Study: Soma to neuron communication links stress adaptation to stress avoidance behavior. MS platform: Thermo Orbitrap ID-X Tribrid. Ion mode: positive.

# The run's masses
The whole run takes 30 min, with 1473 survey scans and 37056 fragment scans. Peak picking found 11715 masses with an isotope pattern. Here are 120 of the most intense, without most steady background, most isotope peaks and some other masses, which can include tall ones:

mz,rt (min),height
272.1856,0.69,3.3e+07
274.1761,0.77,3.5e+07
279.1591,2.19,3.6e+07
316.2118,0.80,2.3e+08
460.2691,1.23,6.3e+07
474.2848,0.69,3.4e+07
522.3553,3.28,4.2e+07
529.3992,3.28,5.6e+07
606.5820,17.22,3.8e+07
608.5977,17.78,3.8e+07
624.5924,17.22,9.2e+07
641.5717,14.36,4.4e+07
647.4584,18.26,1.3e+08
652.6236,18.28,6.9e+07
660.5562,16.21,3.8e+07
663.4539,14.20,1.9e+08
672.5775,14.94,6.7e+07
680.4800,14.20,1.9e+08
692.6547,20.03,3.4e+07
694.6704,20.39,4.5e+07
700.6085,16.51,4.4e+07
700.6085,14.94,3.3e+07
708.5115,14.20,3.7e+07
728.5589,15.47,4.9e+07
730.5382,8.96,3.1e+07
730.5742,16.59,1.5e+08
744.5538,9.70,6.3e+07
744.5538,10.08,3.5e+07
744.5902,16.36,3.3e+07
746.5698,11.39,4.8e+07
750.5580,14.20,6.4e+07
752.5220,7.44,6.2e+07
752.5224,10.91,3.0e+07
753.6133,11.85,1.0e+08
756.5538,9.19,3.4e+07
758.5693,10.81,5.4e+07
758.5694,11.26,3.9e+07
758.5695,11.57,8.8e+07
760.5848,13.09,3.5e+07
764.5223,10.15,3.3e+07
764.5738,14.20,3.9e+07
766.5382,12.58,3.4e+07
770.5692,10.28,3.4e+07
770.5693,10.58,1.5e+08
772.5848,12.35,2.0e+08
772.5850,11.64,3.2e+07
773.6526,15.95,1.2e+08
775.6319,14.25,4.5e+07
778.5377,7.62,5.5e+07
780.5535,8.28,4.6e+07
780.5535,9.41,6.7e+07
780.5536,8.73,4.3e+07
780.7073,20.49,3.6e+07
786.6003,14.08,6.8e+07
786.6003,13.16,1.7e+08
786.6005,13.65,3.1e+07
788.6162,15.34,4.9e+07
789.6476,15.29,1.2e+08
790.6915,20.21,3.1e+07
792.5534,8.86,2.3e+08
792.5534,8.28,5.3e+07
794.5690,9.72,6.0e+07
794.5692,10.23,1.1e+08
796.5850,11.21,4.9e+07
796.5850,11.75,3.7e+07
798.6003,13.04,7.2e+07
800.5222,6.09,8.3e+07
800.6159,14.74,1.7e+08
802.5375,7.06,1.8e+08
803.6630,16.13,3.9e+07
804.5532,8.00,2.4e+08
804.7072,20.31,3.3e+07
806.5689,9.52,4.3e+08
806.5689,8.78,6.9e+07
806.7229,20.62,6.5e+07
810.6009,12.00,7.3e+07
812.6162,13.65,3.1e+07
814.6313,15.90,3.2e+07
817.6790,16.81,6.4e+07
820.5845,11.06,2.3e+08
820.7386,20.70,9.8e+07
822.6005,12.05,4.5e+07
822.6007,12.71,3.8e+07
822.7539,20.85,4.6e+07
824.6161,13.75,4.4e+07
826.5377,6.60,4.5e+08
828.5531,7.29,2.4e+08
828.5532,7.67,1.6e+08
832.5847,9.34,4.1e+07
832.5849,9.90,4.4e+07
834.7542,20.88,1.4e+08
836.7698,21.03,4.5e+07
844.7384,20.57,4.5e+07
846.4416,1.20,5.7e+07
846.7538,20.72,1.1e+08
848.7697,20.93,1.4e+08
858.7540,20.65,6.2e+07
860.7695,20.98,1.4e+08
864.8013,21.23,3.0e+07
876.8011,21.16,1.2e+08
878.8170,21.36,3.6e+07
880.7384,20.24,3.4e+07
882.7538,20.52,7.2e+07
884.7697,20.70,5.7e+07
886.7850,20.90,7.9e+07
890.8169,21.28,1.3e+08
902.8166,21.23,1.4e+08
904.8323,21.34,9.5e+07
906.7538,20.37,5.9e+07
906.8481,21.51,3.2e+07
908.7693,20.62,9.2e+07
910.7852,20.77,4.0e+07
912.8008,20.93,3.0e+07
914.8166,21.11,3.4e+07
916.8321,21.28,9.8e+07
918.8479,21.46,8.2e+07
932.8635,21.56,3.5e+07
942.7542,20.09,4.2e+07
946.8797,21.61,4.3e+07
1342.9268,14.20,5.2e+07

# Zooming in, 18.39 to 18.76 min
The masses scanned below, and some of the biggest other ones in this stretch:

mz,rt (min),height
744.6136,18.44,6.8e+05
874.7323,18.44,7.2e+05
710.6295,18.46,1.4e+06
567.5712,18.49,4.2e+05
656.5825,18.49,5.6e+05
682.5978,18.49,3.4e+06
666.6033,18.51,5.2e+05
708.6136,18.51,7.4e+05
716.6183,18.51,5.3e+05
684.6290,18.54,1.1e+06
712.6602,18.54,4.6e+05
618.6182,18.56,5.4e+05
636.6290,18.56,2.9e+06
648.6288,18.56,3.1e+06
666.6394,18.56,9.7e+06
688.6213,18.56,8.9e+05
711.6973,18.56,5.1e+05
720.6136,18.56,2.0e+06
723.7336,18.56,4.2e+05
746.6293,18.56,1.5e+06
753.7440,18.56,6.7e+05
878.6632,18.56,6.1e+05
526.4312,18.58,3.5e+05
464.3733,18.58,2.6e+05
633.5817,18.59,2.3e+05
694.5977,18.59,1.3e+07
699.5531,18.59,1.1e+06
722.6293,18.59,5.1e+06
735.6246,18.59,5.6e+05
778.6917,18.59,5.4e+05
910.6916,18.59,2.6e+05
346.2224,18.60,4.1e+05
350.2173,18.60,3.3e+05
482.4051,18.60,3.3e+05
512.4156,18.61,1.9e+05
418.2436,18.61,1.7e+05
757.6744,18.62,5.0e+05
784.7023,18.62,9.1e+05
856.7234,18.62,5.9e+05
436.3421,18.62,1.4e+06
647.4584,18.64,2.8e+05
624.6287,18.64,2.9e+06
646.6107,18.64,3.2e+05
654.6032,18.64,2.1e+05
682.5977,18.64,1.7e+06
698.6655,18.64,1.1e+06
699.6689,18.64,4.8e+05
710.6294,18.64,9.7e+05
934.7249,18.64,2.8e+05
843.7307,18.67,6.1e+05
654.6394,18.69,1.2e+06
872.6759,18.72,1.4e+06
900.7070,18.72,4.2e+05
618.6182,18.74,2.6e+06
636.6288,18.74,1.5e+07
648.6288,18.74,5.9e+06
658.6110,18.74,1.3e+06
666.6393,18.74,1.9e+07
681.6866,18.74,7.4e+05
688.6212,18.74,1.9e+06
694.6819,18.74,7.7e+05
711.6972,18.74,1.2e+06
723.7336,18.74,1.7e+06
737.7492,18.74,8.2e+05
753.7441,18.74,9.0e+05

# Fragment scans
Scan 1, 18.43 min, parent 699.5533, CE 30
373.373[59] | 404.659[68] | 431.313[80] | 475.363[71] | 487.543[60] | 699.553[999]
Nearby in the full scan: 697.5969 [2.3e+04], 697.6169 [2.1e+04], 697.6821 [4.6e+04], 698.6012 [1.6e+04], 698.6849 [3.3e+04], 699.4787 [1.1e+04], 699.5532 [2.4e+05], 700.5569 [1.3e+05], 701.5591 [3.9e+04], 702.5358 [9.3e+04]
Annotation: Tentative composition C42H76NaO6+. A better scan would help confirm this.

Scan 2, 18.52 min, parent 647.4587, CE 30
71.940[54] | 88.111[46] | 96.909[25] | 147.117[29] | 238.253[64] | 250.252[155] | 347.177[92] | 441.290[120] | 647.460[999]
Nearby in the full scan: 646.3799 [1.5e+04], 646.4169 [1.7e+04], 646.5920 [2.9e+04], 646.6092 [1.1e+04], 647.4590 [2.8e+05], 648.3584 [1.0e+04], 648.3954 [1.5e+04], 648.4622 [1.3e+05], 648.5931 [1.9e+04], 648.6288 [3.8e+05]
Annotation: Likely formula C42H63O3P ([M+H]+, ion C42H64O3P+).

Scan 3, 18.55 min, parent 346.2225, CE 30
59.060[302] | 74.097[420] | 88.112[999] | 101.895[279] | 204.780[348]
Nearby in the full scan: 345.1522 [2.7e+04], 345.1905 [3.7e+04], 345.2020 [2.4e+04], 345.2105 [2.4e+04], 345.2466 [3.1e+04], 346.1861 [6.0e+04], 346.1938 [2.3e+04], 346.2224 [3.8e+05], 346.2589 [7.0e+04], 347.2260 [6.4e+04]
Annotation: Tentative composition C17H32NO6+. A better scan would help confirm this. Estimated probability 0.87.
Peaks: 88.112: C5H14N+ | 74.097: C4H12N+

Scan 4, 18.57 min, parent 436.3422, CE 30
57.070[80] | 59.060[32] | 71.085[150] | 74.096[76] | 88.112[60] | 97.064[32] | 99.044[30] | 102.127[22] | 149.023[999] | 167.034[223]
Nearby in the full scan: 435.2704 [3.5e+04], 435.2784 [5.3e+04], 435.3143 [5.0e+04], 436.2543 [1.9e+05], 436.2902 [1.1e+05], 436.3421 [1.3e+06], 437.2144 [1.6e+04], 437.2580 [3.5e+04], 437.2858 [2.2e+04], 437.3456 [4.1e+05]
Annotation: Likely formula C26H42O4 ([M+NH4]+, ion C26H46NO4+). Estimated probability 0.91. Likely class: Benzene and substituted derivatives.
Possible structures for C26H42O4 [M+NH4]+ (probability): 11% Dinonyl phthalate, CCCCCCCCCOC(=O)c1ccccc1C(=O)OCCCCCCCCC | 5% Octyl decyl phthalate, CCCCCCCCCCOC(=O)c1ccccc1C(=O)OCCCCCCCC | 4% 1-O-heptyl 2-O-undecyl benzene-1,2-dicarboxylate, CCCCCCCCCCCOC(=O)c1ccccc1C(=O)OCCCCCCC | 3% bis(2-ethylheptyl) benzene-1,2-dicarboxylate, CCCCCC(CC)COC(=O)c1ccccc1C(=O)OCC(CC)CCCCC | 77% something else
Peaks: 167.034: C8H7O4+ | 149.023: C8H5O3+ | 71.085: C5H11+ | 57.070: C4H9+

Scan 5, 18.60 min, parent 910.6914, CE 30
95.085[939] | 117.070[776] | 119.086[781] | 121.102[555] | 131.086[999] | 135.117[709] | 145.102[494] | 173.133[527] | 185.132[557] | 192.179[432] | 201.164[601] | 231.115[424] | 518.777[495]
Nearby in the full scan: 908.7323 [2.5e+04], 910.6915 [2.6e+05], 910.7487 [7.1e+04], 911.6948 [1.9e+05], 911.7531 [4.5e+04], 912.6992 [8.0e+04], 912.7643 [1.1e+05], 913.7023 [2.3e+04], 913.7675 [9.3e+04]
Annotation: Likely formula C59H88O6 ([M+NH4]+, ion C59H92NO6+). A better scan would help confirm this. Estimated probability 0.70.
Peaks: 201.164: C15H21+ | 185.132: C14H17+ | 135.117: C10H15+ | 131.086: C10H11+ | 121.102: C9H13+ | 119.086: C9H11+ | 117.070: C9H9+ | 95.085: C7H11+

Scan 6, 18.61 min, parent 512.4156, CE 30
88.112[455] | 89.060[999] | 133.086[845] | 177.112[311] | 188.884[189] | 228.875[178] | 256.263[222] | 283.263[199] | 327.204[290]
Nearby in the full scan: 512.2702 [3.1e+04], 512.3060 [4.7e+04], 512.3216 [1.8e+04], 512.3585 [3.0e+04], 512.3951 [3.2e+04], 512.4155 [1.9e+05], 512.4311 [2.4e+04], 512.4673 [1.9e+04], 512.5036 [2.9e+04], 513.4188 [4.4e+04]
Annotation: Ion formula C26H58NO8+; adduct and structure open. Estimated probability 0.99. Likely class: Organooxygen compounds.
Peaks: 256.263: C16H34NO+ | 177.112: C8H17O4+ | 133.086: C6H13O3+ | 89.060: C4H9O2+

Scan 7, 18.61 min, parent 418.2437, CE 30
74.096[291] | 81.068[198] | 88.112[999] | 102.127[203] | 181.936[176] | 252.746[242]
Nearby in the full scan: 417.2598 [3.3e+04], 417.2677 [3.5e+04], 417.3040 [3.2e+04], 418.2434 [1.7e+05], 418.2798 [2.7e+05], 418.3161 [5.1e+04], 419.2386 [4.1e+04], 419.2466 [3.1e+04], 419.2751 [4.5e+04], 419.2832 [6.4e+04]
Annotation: Low-mass fragments fit 102.127 C6H16N+, 88.112 C5H14N+, 74.096 C4H12N+. Ranked ion formulas (unconfirmed): C20H36NO8+, score 0.54. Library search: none. The spectrum may be mixed.

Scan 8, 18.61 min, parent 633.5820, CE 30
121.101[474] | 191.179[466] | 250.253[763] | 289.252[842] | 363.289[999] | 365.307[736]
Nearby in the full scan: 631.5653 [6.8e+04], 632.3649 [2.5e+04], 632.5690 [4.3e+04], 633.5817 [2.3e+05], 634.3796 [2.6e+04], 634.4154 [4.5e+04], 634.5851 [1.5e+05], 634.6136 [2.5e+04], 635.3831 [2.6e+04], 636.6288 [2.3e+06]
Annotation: Tentative composition C41H77O4+. Estimated probability 0.57.
Peaks: 363.289: C23H39O3+ | 289.252: C20H33O+ | 191.179: C14H23+ | 121.101: C9H13+

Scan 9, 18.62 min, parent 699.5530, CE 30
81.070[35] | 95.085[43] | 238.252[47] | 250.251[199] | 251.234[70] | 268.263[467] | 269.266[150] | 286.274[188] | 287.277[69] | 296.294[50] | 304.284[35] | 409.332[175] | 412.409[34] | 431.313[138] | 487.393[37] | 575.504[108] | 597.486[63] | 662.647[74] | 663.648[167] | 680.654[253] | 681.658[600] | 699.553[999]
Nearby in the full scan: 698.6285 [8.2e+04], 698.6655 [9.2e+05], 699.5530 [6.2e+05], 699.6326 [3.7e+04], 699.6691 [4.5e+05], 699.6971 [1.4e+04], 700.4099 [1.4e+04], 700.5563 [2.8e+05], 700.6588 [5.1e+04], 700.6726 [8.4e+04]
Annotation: Tentative composition C42H76NaO6+. A better scan would help confirm this. Much of the strong signal is not assigned to this ion.

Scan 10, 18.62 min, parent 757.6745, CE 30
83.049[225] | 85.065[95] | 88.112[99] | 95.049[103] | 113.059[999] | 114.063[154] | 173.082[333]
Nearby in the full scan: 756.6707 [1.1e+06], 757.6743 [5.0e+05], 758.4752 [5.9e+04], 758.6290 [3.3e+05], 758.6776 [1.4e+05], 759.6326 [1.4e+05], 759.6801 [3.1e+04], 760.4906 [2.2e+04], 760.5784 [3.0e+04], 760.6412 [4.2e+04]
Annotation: Tentative composition C45H90NO7+. The selected precursor is its M+1 isotope peak. Estimated probability 0.69.

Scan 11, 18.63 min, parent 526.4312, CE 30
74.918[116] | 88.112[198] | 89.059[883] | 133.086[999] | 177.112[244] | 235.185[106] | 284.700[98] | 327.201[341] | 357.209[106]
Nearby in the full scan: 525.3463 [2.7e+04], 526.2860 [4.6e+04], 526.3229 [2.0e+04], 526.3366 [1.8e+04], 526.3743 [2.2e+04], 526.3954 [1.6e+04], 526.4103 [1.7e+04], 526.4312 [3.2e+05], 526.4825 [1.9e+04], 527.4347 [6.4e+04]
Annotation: Likely formula C27H56O8 ([M+NH4]+, ion C27H60NO8+). Estimated probability 0.96. Likely class: Organooxygen compounds.
Possible structures for C27H56O8 [M+NH4]+ (probability): 19% CCCCCCCCCCCCCOCCOCCOCCOCCOCCOCCOCCO | 10% CCCCCCCCCCCC(C)OCCOCCOCCOCCOCCOCCOCCO (in silico) | 71% something else
Peaks: 327.201: C14H31O8+ (loss of C13H29N)

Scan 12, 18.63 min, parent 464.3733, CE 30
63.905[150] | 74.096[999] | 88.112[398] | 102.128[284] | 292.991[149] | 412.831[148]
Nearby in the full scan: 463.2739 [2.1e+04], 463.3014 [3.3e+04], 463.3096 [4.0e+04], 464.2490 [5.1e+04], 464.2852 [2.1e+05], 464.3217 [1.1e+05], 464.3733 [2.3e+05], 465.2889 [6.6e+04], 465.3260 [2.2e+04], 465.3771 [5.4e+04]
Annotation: Ion formula C28H50NO4+; adduct and structure open. Estimated probability 0.98.
Peaks: 102.128: C6H16N+ | 88.112: C5H14N+ | 74.096: C4H12N+

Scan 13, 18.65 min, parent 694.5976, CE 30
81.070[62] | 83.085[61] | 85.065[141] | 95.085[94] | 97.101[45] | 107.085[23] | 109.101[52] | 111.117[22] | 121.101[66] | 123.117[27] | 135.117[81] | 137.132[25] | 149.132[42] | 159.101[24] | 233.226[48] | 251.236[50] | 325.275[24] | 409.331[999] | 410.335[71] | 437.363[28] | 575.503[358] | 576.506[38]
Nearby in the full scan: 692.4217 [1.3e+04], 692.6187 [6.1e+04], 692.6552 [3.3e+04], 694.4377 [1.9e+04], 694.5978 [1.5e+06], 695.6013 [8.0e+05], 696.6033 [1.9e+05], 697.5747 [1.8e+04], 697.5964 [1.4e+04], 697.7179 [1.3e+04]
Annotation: Likely formula C42H76O6 ([M+NH4]+, ion C42H80NO6+). Estimated probability 0.98. Likely class: Glycerolipids.
Peaks: 575.503: C37H67O4+ (loss of C5H13NO2) | 409.331: C25H45O4+ | 251.236: C17H31O+ | 233.226: C17H29+ | 149.132: C11H17+ | 135.117: C10H15+ | 121.101: C9H13+ | 109.101: C8H13+ | 97.101: C7H13+ | 95.085: C7H11+ | 85.065: C5H9O+ | 83.085: C6H11+ | 81.070: C6H9+

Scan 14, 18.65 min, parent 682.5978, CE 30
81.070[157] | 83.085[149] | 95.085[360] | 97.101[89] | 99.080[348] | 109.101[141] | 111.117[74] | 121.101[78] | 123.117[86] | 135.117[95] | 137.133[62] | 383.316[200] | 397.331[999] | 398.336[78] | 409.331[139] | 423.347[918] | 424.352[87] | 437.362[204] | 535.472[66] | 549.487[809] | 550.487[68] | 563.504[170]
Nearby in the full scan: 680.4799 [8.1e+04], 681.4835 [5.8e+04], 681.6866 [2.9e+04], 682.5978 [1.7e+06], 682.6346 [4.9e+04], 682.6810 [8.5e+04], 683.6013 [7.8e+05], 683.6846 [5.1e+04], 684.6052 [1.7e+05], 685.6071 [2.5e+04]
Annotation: triacylglycerol; TG 38:1; C41H76O6; [M+NH4]+.
Peaks: 563.504: C36H67O4+ (loss of C5H13NO2) | 549.487: C35H65O4+ (loss of C6H15NO2) | 535.472: C34H63O4+ (loss of C7H17NO2) | 437.362: C27H49O4+ | 423.347: C26H47O4+ | 409.331: C25H45O4+ | 397.331: C24H45O4+ | 383.316: C23H43O4+ | 137.133: C10H17+ | 135.117: C10H15+ | 123.117: C9H15+ | 121.101: C9H13+ | 111.117: C8H15+ | 109.101: C8H13+ | 99.080: C6H11O+ | 97.101: C7H13+ | 95.085: C7H11+ | 83.085: C6H11+ | 81.070: C6H9+

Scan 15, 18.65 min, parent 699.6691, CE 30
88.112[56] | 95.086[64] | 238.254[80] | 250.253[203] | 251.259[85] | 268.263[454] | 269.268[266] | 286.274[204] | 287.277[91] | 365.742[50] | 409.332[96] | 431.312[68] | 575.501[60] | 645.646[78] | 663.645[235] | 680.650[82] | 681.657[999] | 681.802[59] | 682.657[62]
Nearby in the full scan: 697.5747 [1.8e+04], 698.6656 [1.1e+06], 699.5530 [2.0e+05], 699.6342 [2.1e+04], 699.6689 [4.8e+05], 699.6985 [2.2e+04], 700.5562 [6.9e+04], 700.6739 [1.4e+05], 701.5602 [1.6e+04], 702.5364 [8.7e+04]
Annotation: Tentative composition C43H88NO5+. The selected precursor is its M+1 isotope peak.

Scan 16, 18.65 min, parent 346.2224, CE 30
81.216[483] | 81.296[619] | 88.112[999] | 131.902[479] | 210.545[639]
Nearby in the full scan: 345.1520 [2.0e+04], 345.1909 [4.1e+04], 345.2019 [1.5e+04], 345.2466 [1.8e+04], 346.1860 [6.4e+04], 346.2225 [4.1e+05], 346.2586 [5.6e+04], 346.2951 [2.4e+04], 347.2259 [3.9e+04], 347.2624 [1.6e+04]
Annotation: Tentative composition C17H32NO6+. A better scan would help confirm this. Much of the strong signal is not assigned to this ion.

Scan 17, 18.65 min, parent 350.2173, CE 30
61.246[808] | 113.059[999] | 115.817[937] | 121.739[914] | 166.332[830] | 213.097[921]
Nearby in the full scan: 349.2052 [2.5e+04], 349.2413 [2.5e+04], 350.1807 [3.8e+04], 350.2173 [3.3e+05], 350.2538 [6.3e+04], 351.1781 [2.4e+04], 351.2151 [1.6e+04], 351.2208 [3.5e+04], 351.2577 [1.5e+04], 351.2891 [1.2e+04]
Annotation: Ion formula C16H32NO7+; adduct and structure open. A better scan would help confirm this. Much of the strong signal is not assigned to this ion.

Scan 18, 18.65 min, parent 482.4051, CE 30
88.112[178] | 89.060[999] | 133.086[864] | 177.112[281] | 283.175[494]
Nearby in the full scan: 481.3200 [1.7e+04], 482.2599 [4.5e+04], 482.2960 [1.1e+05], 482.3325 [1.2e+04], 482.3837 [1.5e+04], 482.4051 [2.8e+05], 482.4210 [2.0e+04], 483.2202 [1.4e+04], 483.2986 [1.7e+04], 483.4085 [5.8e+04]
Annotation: Likely formula C25H52O7 ([M+NH4]+, ion C25H56NO7+). Estimated probability 0.93. Likely class: Organooxygen compounds.
Possible structures for C25H52O7 [M+NH4]+ (probability): 28% CCCCCCCCCCCCCOCCOCCOCCOCCOCCOCCO | 6% CCCCCCCCCCCC(C)OCCOCCOCCOCCOCCOCCO (in silico) | 66% something else
Peaks: 283.175: C12H27O7+ (loss of C13H29N)

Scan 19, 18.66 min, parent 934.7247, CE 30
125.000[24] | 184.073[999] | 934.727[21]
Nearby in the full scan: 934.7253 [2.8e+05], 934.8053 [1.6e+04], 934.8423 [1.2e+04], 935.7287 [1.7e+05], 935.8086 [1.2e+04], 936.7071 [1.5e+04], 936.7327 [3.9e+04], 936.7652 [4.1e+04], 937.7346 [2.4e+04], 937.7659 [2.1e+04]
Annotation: Likely formula C55H100NO8P ([M+H]+, ion C55H101NO8P+). Estimated probability 0.75.
Peaks: 934.727: C55H101NO8P+ precursor | 184.073: C5H15NO4P+

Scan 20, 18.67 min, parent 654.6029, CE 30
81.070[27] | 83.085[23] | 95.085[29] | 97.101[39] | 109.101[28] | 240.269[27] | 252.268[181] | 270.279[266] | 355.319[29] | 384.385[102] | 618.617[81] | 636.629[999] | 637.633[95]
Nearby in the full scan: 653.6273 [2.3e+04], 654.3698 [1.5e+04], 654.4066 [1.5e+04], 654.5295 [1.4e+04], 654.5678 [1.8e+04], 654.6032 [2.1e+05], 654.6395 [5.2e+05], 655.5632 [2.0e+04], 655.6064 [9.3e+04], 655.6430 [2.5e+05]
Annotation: Ion formula C40H80NO5+; adduct and structure open. Much of the strong signal is not assigned to this ion. The spectrum may be mixed.

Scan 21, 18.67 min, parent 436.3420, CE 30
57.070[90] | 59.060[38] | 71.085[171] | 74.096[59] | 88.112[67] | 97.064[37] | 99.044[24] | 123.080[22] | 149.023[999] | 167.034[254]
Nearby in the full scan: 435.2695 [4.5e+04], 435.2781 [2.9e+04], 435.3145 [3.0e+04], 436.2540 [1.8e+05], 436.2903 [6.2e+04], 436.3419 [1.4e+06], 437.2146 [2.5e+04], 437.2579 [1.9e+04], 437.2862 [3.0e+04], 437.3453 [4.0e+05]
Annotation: Likely formula C26H42O4 ([M+NH4]+, ion C26H46NO4+). Estimated probability 0.97.
Peaks: 167.034: C8H7O4+ | 149.023: C8H5O3+ | 71.085: C5H11+ | 57.070: C4H9+

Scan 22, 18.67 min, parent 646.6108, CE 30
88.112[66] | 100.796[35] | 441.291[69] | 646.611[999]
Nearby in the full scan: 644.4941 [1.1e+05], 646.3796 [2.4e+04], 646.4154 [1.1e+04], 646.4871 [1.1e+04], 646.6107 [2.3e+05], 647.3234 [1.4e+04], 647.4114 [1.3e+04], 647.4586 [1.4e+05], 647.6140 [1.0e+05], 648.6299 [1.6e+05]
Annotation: Ion formula C40H81NNaO3+; adduct and structure open. Another ion of the same compound would help confirm this.

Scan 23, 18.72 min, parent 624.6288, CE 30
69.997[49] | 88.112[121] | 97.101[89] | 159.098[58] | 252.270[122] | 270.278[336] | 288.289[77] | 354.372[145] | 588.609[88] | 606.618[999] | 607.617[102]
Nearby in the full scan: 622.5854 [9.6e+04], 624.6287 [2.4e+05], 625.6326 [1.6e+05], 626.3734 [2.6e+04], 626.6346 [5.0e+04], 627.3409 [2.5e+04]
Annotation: Likely formula C40H81NO3 ([M+H]+, ion C40H82NO3+). Estimated probability 0.99. Likely class: Sphingolipids.
Peaks: 606.618: C40H80NO2+ (loss of H2O) | 354.372: C23H48NO+ | 288.289: C17H38NO2+ | 270.278: C17H36NO+ | 97.101: C7H13+ | 88.112: C5H14N+

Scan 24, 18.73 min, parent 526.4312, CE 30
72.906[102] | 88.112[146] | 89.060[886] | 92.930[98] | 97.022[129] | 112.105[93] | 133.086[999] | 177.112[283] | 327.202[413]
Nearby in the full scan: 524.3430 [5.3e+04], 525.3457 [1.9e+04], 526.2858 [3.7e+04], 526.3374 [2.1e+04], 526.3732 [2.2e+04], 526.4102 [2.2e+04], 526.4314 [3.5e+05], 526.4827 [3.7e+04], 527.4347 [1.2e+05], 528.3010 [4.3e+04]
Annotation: Likely formula C27H56O8 ([M+NH4]+, ion C27H60NO8+). Estimated probability 0.96. Likely class: Organooxygen compounds.
Possible structures for C27H56O8 [M+NH4]+ (probability): 19% CCCCCCCCCCCCCOCCOCCOCCOCCOCCOCCOCCO | 10% CCCCCCCCCCCC(C)OCCOCCOCCOCCOCCOCCOCCO (in silico) | 71% something else
Peaks: 327.202: C14H31O8+ (loss of C13H29N)

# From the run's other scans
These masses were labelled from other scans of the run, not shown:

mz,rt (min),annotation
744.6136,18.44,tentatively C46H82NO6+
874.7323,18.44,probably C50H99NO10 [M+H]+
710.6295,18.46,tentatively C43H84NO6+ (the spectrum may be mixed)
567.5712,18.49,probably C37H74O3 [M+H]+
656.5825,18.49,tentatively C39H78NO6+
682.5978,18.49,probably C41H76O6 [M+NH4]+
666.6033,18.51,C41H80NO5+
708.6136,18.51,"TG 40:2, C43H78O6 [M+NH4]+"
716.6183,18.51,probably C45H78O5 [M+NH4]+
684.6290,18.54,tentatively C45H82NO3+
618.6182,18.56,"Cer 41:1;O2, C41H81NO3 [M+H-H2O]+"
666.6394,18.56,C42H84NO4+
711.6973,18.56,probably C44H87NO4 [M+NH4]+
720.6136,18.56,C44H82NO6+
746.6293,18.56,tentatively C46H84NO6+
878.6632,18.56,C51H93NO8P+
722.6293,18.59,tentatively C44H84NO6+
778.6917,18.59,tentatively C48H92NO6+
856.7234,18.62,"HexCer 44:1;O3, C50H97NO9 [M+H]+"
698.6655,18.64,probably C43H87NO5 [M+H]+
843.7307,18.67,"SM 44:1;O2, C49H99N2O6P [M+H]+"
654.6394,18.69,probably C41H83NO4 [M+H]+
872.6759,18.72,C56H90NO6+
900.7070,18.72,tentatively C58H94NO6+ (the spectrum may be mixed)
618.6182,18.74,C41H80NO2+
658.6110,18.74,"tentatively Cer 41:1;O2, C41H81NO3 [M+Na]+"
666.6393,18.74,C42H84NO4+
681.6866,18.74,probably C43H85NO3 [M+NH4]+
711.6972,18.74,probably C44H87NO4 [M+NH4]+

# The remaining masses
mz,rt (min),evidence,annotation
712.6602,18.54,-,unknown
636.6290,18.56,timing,probably [M+H]+ of the molecule that gives 618.6182 (Cer 41:1;O2)
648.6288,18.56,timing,probably [M+H-H2O]+ of the molecule that gives 666.6394 (C42H83NO4)
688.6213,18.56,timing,probably [M+Na]+ of the molecule that gives 666.6394 (C42H83NO4)
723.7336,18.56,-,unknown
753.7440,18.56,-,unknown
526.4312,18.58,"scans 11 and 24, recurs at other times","probably C27H56O8 [M+NH4]+ (perhaps background, or a peak's tail)"
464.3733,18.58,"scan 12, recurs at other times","C28H50NO4+ (perhaps background, or a peak's tail)"
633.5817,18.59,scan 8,tentatively C41H77O4+
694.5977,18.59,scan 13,probably C42H76O6 [M+NH4]+
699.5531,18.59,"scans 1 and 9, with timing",probably [M+Na]+ of the molecule that gives 694.5977 (C42H76O6)
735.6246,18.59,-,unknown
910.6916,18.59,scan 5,probably C59H88O6 [M+NH4]+
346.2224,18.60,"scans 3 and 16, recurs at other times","tentatively C17H32NO6+ (perhaps background, or a peak's tail)"
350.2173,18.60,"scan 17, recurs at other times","probably C16H32NO7+ (the spectrum may be mixed) (perhaps background, or a peak's tail)"
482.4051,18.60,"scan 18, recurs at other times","probably C25H52O7 [M+NH4]+ (perhaps background, or a peak's tail)"
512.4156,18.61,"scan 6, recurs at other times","C26H58NO8+ (perhaps background, or a peak's tail)"
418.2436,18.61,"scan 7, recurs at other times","unknown (perhaps background, or a peak's tail)"
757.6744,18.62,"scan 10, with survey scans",probably an isotope peak of 756.6707
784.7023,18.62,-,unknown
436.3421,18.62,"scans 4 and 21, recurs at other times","probably C26H42O4 [M+NH4]+ (perhaps background, or a peak's tail)"
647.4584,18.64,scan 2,probably C42H63O3P [M+H]+
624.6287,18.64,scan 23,probably C40H81NO3 [M+H]+
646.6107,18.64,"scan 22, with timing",probably [M+Na]+ of the molecule that gives 624.6287 (C40H81NO3)
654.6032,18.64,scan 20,probably C40H80NO5+ (the spectrum may be mixed)
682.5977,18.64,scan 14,"TG 38:1, C41H76O6 [M+NH4]+"
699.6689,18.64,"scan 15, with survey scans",probably an isotope peak of 698.6655
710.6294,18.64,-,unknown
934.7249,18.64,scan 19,probably C55H100NO8P [M+H]+
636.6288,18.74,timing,probably [M+H]+ of the molecule that gives 658.6110 (tentatively Cer 41:1;O2)
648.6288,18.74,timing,probably [M+H-H2O]+ of the molecule that gives 666.6393 (C42H83NO4)
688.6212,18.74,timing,probably [M+Na]+ of the molecule that gives 666.6393 (C42H83NO4)
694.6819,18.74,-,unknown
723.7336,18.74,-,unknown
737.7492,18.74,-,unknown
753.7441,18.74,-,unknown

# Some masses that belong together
- At 18.56 min, 2 masses probably come from one molecule, Cer 41:1;O2 (C41H81NO3): 618.6182 [M+H-H2O]+ and 636.6290 [M+H]+.
- At 18.56 min, 3 masses probably come from one molecule, C42H83NO4: 666.6394 [M+H]+, 688.6213 [M+Na]+ and 648.6288 [M+H-H2O]+.
- At 18.59 min, 2 masses probably come from one molecule, C42H76O6: 694.5977 [M+NH4]+ and 699.5531 [M+Na]+.
- At 18.64 min, 2 masses probably come from one molecule, C40H81NO3: 624.6287 [M+H]+ and 646.6107 [M+Na]+.
- At 18.74 min, 2 masses probably come from one molecule, tentatively Cer 41:1;O2 (C41H81NO3): 658.6110 [M+Na]+ and 636.6288 [M+H]+.
- At 18.74 min, 3 masses probably come from one molecule, C42H83NO4: 666.6393 [M+H]+, 688.6212 [M+Na]+ and 648.6288 [M+H-H2O]+.